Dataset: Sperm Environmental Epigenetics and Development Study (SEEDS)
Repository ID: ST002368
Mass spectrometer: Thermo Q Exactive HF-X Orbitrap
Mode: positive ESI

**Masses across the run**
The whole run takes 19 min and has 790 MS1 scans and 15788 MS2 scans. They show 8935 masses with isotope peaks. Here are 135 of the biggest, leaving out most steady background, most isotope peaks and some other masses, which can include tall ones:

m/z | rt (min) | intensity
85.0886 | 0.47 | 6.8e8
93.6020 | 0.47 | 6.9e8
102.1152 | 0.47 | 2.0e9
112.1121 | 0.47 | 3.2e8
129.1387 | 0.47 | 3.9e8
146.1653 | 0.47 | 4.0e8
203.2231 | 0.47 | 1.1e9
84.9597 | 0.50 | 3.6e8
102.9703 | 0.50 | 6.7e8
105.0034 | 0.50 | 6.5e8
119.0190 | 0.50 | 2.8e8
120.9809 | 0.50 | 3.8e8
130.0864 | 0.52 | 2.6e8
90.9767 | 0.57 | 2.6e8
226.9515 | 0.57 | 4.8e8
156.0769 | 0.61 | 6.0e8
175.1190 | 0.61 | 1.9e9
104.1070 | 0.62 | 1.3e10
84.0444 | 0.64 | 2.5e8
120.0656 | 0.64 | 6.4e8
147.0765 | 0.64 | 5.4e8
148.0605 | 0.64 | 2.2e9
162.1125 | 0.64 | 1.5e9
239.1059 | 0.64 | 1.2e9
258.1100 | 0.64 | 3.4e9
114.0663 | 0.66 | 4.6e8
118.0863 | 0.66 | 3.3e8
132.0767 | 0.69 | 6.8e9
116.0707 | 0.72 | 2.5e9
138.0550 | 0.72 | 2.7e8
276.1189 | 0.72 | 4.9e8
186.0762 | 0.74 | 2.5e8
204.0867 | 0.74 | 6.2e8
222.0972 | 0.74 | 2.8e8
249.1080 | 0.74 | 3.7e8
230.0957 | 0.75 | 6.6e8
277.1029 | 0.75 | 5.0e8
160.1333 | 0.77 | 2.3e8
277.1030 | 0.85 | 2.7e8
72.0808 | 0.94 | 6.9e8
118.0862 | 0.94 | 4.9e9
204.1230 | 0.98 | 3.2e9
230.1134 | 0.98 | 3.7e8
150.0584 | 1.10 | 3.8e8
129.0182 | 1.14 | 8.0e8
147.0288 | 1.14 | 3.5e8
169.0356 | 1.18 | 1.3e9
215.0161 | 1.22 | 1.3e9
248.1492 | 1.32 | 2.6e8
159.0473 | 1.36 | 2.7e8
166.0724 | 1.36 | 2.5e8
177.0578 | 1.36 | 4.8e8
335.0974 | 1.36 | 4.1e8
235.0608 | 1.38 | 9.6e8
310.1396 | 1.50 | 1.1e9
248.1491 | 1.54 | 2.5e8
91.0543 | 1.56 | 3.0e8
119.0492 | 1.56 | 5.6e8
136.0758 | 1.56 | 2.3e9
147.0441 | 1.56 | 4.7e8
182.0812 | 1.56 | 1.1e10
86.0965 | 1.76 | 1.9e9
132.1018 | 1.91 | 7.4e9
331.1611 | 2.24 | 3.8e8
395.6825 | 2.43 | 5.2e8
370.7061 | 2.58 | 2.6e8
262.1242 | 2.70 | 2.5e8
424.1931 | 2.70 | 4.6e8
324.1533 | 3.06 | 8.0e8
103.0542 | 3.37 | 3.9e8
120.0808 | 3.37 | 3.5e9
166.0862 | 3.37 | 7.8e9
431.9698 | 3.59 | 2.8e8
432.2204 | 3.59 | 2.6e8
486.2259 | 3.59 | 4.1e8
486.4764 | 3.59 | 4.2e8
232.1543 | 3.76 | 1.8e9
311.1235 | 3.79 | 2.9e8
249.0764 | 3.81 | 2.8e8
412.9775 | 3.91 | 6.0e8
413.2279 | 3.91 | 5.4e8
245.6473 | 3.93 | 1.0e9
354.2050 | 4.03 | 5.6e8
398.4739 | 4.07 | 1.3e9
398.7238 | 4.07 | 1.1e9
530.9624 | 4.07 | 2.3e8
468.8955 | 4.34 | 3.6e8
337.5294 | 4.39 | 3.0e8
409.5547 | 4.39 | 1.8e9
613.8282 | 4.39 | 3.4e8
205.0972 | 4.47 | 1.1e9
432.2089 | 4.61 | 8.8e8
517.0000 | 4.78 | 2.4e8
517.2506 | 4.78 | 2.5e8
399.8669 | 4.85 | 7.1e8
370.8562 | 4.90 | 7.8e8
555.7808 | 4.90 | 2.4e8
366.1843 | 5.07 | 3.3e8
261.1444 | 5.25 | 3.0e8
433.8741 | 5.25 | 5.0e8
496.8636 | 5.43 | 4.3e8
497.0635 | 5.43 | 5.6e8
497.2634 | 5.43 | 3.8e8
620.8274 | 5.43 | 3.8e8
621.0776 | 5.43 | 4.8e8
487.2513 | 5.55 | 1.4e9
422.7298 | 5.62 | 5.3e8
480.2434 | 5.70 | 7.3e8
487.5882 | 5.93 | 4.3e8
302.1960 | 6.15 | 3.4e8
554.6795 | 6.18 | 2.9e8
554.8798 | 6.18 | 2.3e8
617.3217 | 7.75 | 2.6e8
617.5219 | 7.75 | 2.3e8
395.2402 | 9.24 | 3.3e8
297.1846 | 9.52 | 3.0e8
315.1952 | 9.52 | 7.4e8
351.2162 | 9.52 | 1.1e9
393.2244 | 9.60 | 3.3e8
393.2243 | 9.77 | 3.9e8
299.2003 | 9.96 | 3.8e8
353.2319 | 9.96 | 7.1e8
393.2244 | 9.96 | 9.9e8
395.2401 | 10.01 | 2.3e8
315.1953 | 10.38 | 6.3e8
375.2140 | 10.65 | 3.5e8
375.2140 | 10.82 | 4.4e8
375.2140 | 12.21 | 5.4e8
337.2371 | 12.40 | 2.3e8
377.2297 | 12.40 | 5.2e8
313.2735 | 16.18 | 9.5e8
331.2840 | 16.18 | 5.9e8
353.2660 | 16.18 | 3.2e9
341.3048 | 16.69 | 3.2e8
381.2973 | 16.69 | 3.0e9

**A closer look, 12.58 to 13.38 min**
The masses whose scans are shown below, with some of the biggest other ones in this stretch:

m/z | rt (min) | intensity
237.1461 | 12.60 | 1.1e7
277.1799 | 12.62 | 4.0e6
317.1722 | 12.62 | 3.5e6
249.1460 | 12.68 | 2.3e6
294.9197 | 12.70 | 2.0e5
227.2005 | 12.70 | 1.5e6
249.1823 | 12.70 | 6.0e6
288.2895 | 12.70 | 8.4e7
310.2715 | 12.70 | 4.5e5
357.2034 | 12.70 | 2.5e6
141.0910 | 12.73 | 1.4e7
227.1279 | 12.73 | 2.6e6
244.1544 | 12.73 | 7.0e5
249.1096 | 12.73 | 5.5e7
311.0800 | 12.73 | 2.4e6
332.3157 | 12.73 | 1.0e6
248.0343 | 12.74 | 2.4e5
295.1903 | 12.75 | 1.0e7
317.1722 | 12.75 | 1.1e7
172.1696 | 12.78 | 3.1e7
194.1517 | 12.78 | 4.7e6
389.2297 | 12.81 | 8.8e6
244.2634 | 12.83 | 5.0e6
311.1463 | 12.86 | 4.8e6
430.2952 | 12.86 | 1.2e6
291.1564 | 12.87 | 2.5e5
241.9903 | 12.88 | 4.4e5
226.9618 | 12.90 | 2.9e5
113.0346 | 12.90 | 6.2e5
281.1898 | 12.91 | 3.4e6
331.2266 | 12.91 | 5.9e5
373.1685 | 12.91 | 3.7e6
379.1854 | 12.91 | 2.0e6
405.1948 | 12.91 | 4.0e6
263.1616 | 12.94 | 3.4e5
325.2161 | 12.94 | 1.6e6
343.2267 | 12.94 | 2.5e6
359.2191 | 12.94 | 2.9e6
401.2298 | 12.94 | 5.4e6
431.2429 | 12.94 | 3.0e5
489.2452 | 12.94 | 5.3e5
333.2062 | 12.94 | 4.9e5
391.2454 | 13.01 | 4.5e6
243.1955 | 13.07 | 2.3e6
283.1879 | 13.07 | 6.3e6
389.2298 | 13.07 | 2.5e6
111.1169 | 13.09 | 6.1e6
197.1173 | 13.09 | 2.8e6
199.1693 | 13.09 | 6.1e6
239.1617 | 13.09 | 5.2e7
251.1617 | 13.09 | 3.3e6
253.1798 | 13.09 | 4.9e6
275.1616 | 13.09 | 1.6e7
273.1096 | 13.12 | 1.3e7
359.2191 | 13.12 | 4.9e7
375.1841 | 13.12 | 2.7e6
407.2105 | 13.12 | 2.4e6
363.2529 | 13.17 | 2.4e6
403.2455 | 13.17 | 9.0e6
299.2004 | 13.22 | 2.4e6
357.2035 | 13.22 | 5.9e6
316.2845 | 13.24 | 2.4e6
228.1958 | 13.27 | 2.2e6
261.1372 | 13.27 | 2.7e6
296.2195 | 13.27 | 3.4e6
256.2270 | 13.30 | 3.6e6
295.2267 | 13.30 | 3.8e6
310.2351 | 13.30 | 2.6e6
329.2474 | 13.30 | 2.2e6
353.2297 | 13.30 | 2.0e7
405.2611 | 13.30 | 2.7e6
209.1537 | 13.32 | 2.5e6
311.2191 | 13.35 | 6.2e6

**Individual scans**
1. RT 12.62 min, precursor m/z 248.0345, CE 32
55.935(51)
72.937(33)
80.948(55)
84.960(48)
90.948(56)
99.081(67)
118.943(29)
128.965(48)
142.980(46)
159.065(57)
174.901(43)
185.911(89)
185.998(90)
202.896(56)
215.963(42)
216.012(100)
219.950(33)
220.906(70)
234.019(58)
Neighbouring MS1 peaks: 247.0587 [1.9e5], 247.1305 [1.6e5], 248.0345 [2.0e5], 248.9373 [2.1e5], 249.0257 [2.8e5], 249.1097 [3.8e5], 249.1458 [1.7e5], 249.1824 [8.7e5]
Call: Likely inorganic or metal-containing ion. The spectrum may be mixed.

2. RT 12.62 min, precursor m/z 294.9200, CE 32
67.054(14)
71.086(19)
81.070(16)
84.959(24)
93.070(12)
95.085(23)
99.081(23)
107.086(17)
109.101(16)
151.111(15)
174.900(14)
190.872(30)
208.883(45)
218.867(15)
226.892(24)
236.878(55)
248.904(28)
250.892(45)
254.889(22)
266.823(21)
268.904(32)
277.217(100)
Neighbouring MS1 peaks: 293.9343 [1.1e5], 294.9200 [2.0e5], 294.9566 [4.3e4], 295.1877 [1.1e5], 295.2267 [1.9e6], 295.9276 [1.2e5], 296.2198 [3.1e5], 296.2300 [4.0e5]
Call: Likely inorganic or metal-containing ion. A better scan would help confirm this. The spectrum may be mixed.

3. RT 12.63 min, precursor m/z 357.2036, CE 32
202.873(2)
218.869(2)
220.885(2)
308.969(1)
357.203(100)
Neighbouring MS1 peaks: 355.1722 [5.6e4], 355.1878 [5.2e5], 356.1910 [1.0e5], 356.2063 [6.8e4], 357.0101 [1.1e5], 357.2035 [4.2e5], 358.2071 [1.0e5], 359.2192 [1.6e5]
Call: Ion formula probably C20H30NaO4+. A better scan would help confirm this.

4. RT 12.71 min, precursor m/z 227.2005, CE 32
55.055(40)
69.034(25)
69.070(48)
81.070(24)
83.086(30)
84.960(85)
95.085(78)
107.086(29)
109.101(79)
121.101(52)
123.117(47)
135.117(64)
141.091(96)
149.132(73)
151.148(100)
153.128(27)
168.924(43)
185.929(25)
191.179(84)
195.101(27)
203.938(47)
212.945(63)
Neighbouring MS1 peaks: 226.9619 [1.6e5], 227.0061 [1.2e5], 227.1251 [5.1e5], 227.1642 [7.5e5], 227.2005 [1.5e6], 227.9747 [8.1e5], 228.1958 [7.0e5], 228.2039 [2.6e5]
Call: Peaks explained: 151.148 C11H19+, 141.091 C8H13O2+. C14H27O2+; most likely C14H26O2 as [M+H]+. No structure assigned.

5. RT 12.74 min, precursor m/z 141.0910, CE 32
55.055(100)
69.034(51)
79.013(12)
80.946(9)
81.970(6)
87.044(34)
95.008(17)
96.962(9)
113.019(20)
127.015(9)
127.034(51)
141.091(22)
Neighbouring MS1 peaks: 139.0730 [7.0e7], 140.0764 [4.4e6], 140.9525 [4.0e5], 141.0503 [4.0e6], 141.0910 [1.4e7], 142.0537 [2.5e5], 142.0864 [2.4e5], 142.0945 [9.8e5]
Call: Peaks explained: 87.044 C4H7O2+, 69.034 C4H5O+, 55.055 C4H7+. Composition C8H13O2+; not identified further.

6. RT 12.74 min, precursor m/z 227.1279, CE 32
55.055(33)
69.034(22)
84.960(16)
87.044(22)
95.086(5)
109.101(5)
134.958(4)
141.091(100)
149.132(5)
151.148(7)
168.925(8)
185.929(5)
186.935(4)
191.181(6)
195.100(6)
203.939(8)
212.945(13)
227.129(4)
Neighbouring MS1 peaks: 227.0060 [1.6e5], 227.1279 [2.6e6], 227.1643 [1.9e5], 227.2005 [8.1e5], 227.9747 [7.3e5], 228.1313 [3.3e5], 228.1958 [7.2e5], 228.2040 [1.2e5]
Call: Peaks explained: 141.091 C8H13O2+, 55.055 C4H7+. C12H19O4+; most likely C12H18O4 as [M+H]+. No structure assigned.
Chance of each structure for C12H18O4 [M+H]+:
- 1,3-Butyleneglycol dimethacrylate, C=C(C)C(=O)OCCC(C)OC(=O)C(=C)C, p=34%
- Butane-1,4-diyl bis(2-methylprop-2-enoate), C=C(C)C(=O)OCCCCOC(=O)C(=C)C, p=27%
- 4-but-3-enoyloxybutyl but-3-enoate, C=CCC(=O)OCCCCOC(=O)CC=C, p=6%
- [3-[(E)-but-2-enoyl]oxy-2-methylpropyl] (E)-but-2-enoate, CC=CC(=O)OCC(C)COC(=O)C=CC, p=5%
- something else, p=28%

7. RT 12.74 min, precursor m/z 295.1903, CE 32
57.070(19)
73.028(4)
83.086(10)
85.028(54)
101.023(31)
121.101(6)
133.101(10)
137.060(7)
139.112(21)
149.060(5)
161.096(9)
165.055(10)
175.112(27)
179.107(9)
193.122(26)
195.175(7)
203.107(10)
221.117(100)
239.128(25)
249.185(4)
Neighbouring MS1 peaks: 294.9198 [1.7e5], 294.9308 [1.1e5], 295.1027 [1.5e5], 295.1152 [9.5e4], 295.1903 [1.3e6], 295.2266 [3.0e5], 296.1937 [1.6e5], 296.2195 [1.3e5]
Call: Peaks explained: 221.117 C13H17O3+, 175.112 C12H15O+, 101.023 C4H5O3+, 85.028 C4H5O2+. C17H27O4+; most likely C17H26O4 as [M+H]+. No structure assigned.

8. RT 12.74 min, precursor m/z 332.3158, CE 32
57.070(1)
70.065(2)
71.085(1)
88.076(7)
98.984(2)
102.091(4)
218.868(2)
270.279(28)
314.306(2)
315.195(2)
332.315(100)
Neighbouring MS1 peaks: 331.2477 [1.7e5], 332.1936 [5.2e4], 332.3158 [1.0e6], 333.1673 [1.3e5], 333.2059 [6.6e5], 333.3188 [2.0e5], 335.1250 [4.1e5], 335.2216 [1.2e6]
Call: Fragment formulas: 270.279 C17H36NO+, 88.076 C4H10NO+. C19H42NO3+; most likely C19H41NO3 as [M+H]+. No structure assigned.
Chance of each structure for C19H41NO3 [M+H]+:
- CCCCCCCCCCCCCN(CCO)CCOCCO (in silico), p=20%
- something else, p=80%

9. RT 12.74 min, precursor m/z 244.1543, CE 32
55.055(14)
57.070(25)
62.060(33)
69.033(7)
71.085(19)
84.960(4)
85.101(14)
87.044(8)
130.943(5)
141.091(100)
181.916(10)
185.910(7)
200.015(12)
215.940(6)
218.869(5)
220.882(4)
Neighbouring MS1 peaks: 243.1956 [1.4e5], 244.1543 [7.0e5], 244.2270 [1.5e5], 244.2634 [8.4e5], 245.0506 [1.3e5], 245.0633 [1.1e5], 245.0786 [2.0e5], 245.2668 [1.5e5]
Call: Elutes with scan 6, and the two masses fit one molecule, C12H18O4, as [M+H]+ there and [M+NH4]+ here. So this ion is probably C12H22NO4+.

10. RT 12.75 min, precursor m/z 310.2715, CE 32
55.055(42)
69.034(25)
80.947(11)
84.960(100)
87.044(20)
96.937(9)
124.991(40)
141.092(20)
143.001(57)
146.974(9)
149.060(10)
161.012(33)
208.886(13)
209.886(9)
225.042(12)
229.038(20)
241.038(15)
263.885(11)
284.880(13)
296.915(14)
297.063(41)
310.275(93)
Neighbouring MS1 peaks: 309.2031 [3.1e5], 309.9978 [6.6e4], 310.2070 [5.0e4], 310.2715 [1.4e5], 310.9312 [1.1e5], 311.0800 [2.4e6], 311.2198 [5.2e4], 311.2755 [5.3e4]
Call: Small ions: 87.044 C4H7O2+, 69.034 C4H5O+, 55.055 C4H7+. The spectrum may be mixed.

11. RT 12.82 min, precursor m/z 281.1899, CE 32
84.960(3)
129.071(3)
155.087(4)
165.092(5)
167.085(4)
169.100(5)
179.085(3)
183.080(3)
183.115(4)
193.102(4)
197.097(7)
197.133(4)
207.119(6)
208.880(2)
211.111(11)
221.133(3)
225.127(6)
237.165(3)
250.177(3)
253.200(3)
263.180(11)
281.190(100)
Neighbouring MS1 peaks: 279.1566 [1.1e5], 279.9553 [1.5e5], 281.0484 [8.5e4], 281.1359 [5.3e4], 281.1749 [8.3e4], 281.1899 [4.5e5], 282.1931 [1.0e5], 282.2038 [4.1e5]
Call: Mass differences fit H2O to 263.180, C4H8 to 225.127. Composition C20H25O+; not identified further. A better scan would help confirm this.

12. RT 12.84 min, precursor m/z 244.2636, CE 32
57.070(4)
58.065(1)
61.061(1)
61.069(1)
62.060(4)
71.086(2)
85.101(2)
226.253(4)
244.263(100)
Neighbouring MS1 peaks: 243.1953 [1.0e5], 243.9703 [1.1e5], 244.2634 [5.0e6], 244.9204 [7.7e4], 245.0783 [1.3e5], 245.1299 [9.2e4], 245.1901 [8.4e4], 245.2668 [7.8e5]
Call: Assigned ions: 226.253 C15H32N+, 62.060 C2H8NO+. C15H34NO+; most likely C15H33NO as [M+H]+. No structure assigned.
Chance of each structure for C15H33NO [M+H]+:
- 2-(tridecan-2-ylamino)ethanol, CCCCCCCCCCCC(C)NCCO, p=15%
- something else, p=85%

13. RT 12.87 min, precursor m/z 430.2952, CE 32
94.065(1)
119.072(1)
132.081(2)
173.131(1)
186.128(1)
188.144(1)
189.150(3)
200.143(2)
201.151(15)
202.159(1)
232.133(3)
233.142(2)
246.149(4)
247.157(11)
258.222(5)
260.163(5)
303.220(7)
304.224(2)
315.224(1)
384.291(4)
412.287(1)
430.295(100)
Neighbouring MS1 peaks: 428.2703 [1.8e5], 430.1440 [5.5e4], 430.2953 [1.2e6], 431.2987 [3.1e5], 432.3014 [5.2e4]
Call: Assigned product ions: 384.291 C25H38NO2+, 258.222 C18H28N+. Composition C26H40NO4+; not identified further.

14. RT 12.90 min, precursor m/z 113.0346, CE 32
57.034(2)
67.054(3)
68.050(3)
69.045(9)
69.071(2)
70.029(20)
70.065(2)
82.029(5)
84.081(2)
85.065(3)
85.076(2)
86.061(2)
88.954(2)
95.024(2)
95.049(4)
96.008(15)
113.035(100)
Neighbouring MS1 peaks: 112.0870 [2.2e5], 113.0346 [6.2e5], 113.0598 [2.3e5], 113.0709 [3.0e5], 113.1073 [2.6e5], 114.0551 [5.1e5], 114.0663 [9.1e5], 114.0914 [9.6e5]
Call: Fragments: 96.008 C4H2NO2+, 70.029 C3H4NO+. C4H5N2O2+; most likely C4H4N2O2 as [M+H]+. No structure assigned.
Chance of each structure for C4H4N2O2 [M+H]+:
- Uracil, O=c1cc[nH]c(=O)[nH]1, p=47%
- something else, p=53%

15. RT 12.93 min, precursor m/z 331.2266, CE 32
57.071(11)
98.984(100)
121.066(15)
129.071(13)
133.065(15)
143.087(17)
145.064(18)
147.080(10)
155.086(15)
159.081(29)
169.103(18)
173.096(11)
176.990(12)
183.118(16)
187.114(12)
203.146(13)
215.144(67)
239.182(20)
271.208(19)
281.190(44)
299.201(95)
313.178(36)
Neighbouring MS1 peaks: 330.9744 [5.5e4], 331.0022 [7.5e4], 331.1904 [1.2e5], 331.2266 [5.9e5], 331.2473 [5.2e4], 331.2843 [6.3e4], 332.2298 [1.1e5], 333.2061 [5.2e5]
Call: Mass differences fit CH4O to 299.201. Small ions: 155.086 C12H11+, 57.071 C4H9+.

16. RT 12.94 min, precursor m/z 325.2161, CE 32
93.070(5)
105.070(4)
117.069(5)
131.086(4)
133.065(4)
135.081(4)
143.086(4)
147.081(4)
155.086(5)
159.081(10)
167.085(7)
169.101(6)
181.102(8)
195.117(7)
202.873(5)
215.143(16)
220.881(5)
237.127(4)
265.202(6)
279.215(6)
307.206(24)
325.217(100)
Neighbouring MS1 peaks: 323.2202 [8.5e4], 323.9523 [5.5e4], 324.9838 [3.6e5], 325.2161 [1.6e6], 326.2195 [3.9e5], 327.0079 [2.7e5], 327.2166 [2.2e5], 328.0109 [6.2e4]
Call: Fragment formulas: 307.206 C22H27O+, 215.143 C15H19O+, 195.117 C15H15+, 181.102 C14H13+, 167.085 C13H11+, 159.081 C11H11O+. Composition C22H29O2+; not identified further.

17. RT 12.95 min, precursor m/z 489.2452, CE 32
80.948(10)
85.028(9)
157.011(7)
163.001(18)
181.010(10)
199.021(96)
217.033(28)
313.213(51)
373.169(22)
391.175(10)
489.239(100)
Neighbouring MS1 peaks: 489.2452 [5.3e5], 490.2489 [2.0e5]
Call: Mass differences fit C6H8O6 to 313.213. Small ions: 85.028 C4H5O2+.

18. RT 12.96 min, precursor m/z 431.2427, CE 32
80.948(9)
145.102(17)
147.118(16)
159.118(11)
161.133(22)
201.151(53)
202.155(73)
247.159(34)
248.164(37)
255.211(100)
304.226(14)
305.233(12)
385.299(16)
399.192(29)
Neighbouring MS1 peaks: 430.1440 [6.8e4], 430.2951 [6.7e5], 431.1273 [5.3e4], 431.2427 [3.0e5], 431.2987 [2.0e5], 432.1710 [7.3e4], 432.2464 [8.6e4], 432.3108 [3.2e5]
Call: Mass differences fit C6H8O6 to 255.211. Composition C25H35O6+; not identified further. A better scan would help confirm this. The spectrum may be mixed.

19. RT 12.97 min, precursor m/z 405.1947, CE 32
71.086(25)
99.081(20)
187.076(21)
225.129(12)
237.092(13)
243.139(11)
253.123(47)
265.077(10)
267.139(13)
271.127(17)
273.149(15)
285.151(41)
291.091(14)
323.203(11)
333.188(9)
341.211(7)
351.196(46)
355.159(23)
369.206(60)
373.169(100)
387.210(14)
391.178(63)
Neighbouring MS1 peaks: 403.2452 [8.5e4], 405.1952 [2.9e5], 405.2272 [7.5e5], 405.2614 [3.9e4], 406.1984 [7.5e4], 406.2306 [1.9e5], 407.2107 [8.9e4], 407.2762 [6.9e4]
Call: Reads as calcium adduct ion (CaC18H36NO4Cl+). The spectrum may be mixed.

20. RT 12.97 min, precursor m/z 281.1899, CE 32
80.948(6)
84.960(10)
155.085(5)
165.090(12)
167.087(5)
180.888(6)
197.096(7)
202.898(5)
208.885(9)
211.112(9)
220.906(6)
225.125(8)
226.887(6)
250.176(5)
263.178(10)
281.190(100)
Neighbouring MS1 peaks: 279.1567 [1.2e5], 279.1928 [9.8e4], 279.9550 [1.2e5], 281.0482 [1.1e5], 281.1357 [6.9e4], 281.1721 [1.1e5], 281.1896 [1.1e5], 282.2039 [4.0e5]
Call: Composition C20H25O+; not identified further. A better scan would help confirm this. The spectrum may be mixed.

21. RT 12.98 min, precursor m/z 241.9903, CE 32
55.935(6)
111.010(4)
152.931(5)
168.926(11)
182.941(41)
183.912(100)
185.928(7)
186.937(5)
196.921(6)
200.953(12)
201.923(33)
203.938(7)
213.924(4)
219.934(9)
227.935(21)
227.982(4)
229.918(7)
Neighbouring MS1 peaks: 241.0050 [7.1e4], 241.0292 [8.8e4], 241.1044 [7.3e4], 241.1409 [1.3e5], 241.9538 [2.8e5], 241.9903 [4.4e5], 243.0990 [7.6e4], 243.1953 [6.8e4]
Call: Likely inorganic or metal-containing ion.

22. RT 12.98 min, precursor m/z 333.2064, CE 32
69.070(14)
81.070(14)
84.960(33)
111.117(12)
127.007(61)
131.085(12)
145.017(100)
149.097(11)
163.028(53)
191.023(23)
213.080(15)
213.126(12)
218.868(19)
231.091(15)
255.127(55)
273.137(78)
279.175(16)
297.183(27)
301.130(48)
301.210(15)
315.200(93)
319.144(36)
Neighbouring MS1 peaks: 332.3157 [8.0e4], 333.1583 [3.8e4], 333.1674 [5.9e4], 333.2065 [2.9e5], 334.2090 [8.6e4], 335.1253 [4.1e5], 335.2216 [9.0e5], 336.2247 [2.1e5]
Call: Mass differences fit 3 H2O to 279.175. Small ions: 149.097 C10H13O+, 111.117 C8H15+, 81.070 C6H9+, 69.070 C5H9+.

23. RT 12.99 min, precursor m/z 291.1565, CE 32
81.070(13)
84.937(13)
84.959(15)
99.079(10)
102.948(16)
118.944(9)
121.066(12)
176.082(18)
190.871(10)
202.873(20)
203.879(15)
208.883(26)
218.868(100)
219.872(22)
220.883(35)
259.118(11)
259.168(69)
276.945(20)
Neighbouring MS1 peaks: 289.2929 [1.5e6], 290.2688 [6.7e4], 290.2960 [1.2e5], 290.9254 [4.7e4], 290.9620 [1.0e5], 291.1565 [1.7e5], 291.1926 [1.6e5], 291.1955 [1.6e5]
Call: Likely inorganic or metal-containing ion. The spectrum may be mixed.

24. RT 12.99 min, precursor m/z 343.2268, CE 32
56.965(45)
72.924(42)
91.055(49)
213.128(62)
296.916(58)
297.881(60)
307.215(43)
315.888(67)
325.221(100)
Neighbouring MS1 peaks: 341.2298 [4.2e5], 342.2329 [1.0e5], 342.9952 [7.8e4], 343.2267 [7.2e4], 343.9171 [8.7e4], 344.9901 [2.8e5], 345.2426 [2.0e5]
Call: Fragments: 213.128 C15H17O+, 91.055 C7H7+. C22H31O3+; most likely C22H30O3 as [M+H]+. No structure assigned. The spectrum may be mixed.

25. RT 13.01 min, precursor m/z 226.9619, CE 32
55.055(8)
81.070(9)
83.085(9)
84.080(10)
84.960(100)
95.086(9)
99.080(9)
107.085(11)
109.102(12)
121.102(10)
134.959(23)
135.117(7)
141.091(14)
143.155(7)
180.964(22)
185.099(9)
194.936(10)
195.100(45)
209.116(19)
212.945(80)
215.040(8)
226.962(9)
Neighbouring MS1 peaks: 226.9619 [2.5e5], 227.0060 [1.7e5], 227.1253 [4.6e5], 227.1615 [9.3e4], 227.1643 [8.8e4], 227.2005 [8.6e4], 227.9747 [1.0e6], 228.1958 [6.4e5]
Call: No annotation. The spectrum may be mixed.

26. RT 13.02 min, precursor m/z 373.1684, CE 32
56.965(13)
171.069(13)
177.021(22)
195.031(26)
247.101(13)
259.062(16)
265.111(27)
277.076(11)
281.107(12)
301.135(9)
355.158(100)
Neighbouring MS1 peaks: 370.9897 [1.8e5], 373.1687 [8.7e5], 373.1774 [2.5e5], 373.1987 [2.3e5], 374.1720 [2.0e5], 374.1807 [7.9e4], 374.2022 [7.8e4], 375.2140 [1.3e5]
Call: Reads as calcium adduct ion (CaC17H32NO3Cl+).

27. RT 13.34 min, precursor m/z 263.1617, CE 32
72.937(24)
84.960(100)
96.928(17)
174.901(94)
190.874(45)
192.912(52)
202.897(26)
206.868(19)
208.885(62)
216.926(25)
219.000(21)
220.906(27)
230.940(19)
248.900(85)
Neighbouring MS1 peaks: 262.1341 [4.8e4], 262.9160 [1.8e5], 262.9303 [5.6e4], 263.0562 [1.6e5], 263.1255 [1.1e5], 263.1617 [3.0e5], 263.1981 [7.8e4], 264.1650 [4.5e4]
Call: Likely inorganic or metal-containing ion. The spectrum may be mixed.

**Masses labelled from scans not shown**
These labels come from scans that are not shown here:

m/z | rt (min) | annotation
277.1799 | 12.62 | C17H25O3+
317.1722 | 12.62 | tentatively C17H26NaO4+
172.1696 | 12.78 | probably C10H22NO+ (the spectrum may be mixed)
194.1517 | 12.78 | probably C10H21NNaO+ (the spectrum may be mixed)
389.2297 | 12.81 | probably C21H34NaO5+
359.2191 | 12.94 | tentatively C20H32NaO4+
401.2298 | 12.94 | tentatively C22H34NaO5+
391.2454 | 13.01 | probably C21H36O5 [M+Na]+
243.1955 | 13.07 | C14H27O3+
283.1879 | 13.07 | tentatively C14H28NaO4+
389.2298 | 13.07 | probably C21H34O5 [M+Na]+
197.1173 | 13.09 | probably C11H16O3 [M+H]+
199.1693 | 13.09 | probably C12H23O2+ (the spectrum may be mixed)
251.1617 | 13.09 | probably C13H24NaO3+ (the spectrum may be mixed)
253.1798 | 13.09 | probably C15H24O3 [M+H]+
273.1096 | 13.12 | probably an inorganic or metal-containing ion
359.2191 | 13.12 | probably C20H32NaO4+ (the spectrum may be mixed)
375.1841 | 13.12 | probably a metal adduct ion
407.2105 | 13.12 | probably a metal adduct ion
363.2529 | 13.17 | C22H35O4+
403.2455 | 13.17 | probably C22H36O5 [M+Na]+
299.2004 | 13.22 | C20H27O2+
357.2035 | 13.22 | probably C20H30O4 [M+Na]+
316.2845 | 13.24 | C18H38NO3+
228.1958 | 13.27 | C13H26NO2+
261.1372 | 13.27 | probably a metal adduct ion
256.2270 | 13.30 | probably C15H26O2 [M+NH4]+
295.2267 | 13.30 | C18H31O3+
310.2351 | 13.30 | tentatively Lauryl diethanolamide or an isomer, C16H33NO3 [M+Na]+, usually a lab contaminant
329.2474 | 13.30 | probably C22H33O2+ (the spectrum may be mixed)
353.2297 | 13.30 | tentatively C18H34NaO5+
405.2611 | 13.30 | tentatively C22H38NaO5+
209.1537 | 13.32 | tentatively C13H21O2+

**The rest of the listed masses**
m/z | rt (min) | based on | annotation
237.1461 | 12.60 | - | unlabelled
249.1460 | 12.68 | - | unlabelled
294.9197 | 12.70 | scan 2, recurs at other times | probably an inorganic or metal-containing ion (perhaps background, or a peak's tail)
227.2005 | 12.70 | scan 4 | probably C14H26O2 [M+H]+
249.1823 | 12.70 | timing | probably [M+Na]+ of the molecule that gives 227.2005 (C14H26O2)
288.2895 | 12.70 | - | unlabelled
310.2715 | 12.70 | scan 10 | unlabelled
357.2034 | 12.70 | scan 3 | tentatively C20H30NaO4+
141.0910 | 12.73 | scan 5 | C8H13O2+
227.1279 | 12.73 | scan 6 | probably C12H18O4 [M+H]+
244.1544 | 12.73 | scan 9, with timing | probably [M+NH4]+ of the molecule that gives 227.1279 (C12H18O4)
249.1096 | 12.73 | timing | probably [M+Na]+ of the molecule that gives 227.1279 (C12H18O4)
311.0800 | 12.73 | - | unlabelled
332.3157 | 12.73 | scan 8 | probably C19H41NO3 [M+H]+
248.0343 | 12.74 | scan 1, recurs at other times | probably an inorganic or metal-containing ion (perhaps background, or a peak's tail)
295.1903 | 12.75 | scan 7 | probably C17H26O4 [M+H]+
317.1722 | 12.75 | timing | probably [M+Na]+ of the molecule that gives 295.1903 (C17H26O4)
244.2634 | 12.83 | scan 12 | probably C15H33NO [M+H]+
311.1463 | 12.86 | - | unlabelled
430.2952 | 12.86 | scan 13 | C26H40NO4+
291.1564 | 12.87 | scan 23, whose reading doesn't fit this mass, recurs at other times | unlabelled (perhaps background, or a peak's tail)
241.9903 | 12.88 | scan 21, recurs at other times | probably an inorganic or metal-containing ion (perhaps background, or a peak's tail)
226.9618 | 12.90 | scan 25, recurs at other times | unlabelled (perhaps background, or a peak's tail)
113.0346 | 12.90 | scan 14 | probably C4H4N2O2 [M+H]+
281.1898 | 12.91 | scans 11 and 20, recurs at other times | probably C20H25O+ (perhaps background, or a peak's tail)
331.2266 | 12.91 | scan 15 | unlabelled
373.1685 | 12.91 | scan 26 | probably a calcium adduct ion
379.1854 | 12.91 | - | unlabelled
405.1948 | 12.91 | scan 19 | probably a calcium adduct ion
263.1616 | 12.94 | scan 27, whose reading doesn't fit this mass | unlabelled
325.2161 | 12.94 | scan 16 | C22H29O2+
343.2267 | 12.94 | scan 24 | probably C22H30O3 [M+H]+ (the spectrum may be mixed)
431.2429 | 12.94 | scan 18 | probably C25H35O6+ (the spectrum may be mixed)
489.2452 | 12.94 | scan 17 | unlabelled
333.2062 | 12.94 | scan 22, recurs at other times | unlabelled (perhaps background, or a peak's tail)
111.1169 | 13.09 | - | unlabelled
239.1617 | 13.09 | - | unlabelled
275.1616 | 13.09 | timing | probably [M+Na]+ of the molecule that gives 253.1798 (C15H24O3)
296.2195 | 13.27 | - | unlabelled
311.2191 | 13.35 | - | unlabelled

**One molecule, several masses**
- At 12.70 min, 2 masses probably come from one molecule, C14H26O2: 227.2005 [M+H]+ and 249.1823 [M+Na]+.
- At 12.73 min, 3 masses probably come from one molecule, C12H18O4: 227.1279 [M+H]+, 249.1096 [M+Na]+ and 244.1544 [M+NH4]+.
- At 12.75 min, 2 masses probably come from one molecule, C17H26O4: 295.1903 [M+H]+ and 317.1722 [M+Na]+.
- At 13.09 min, 2 masses probably come from one molecule, C15H24O3: 253.1798 [M+H]+ and 275.1616 [M+Na]+.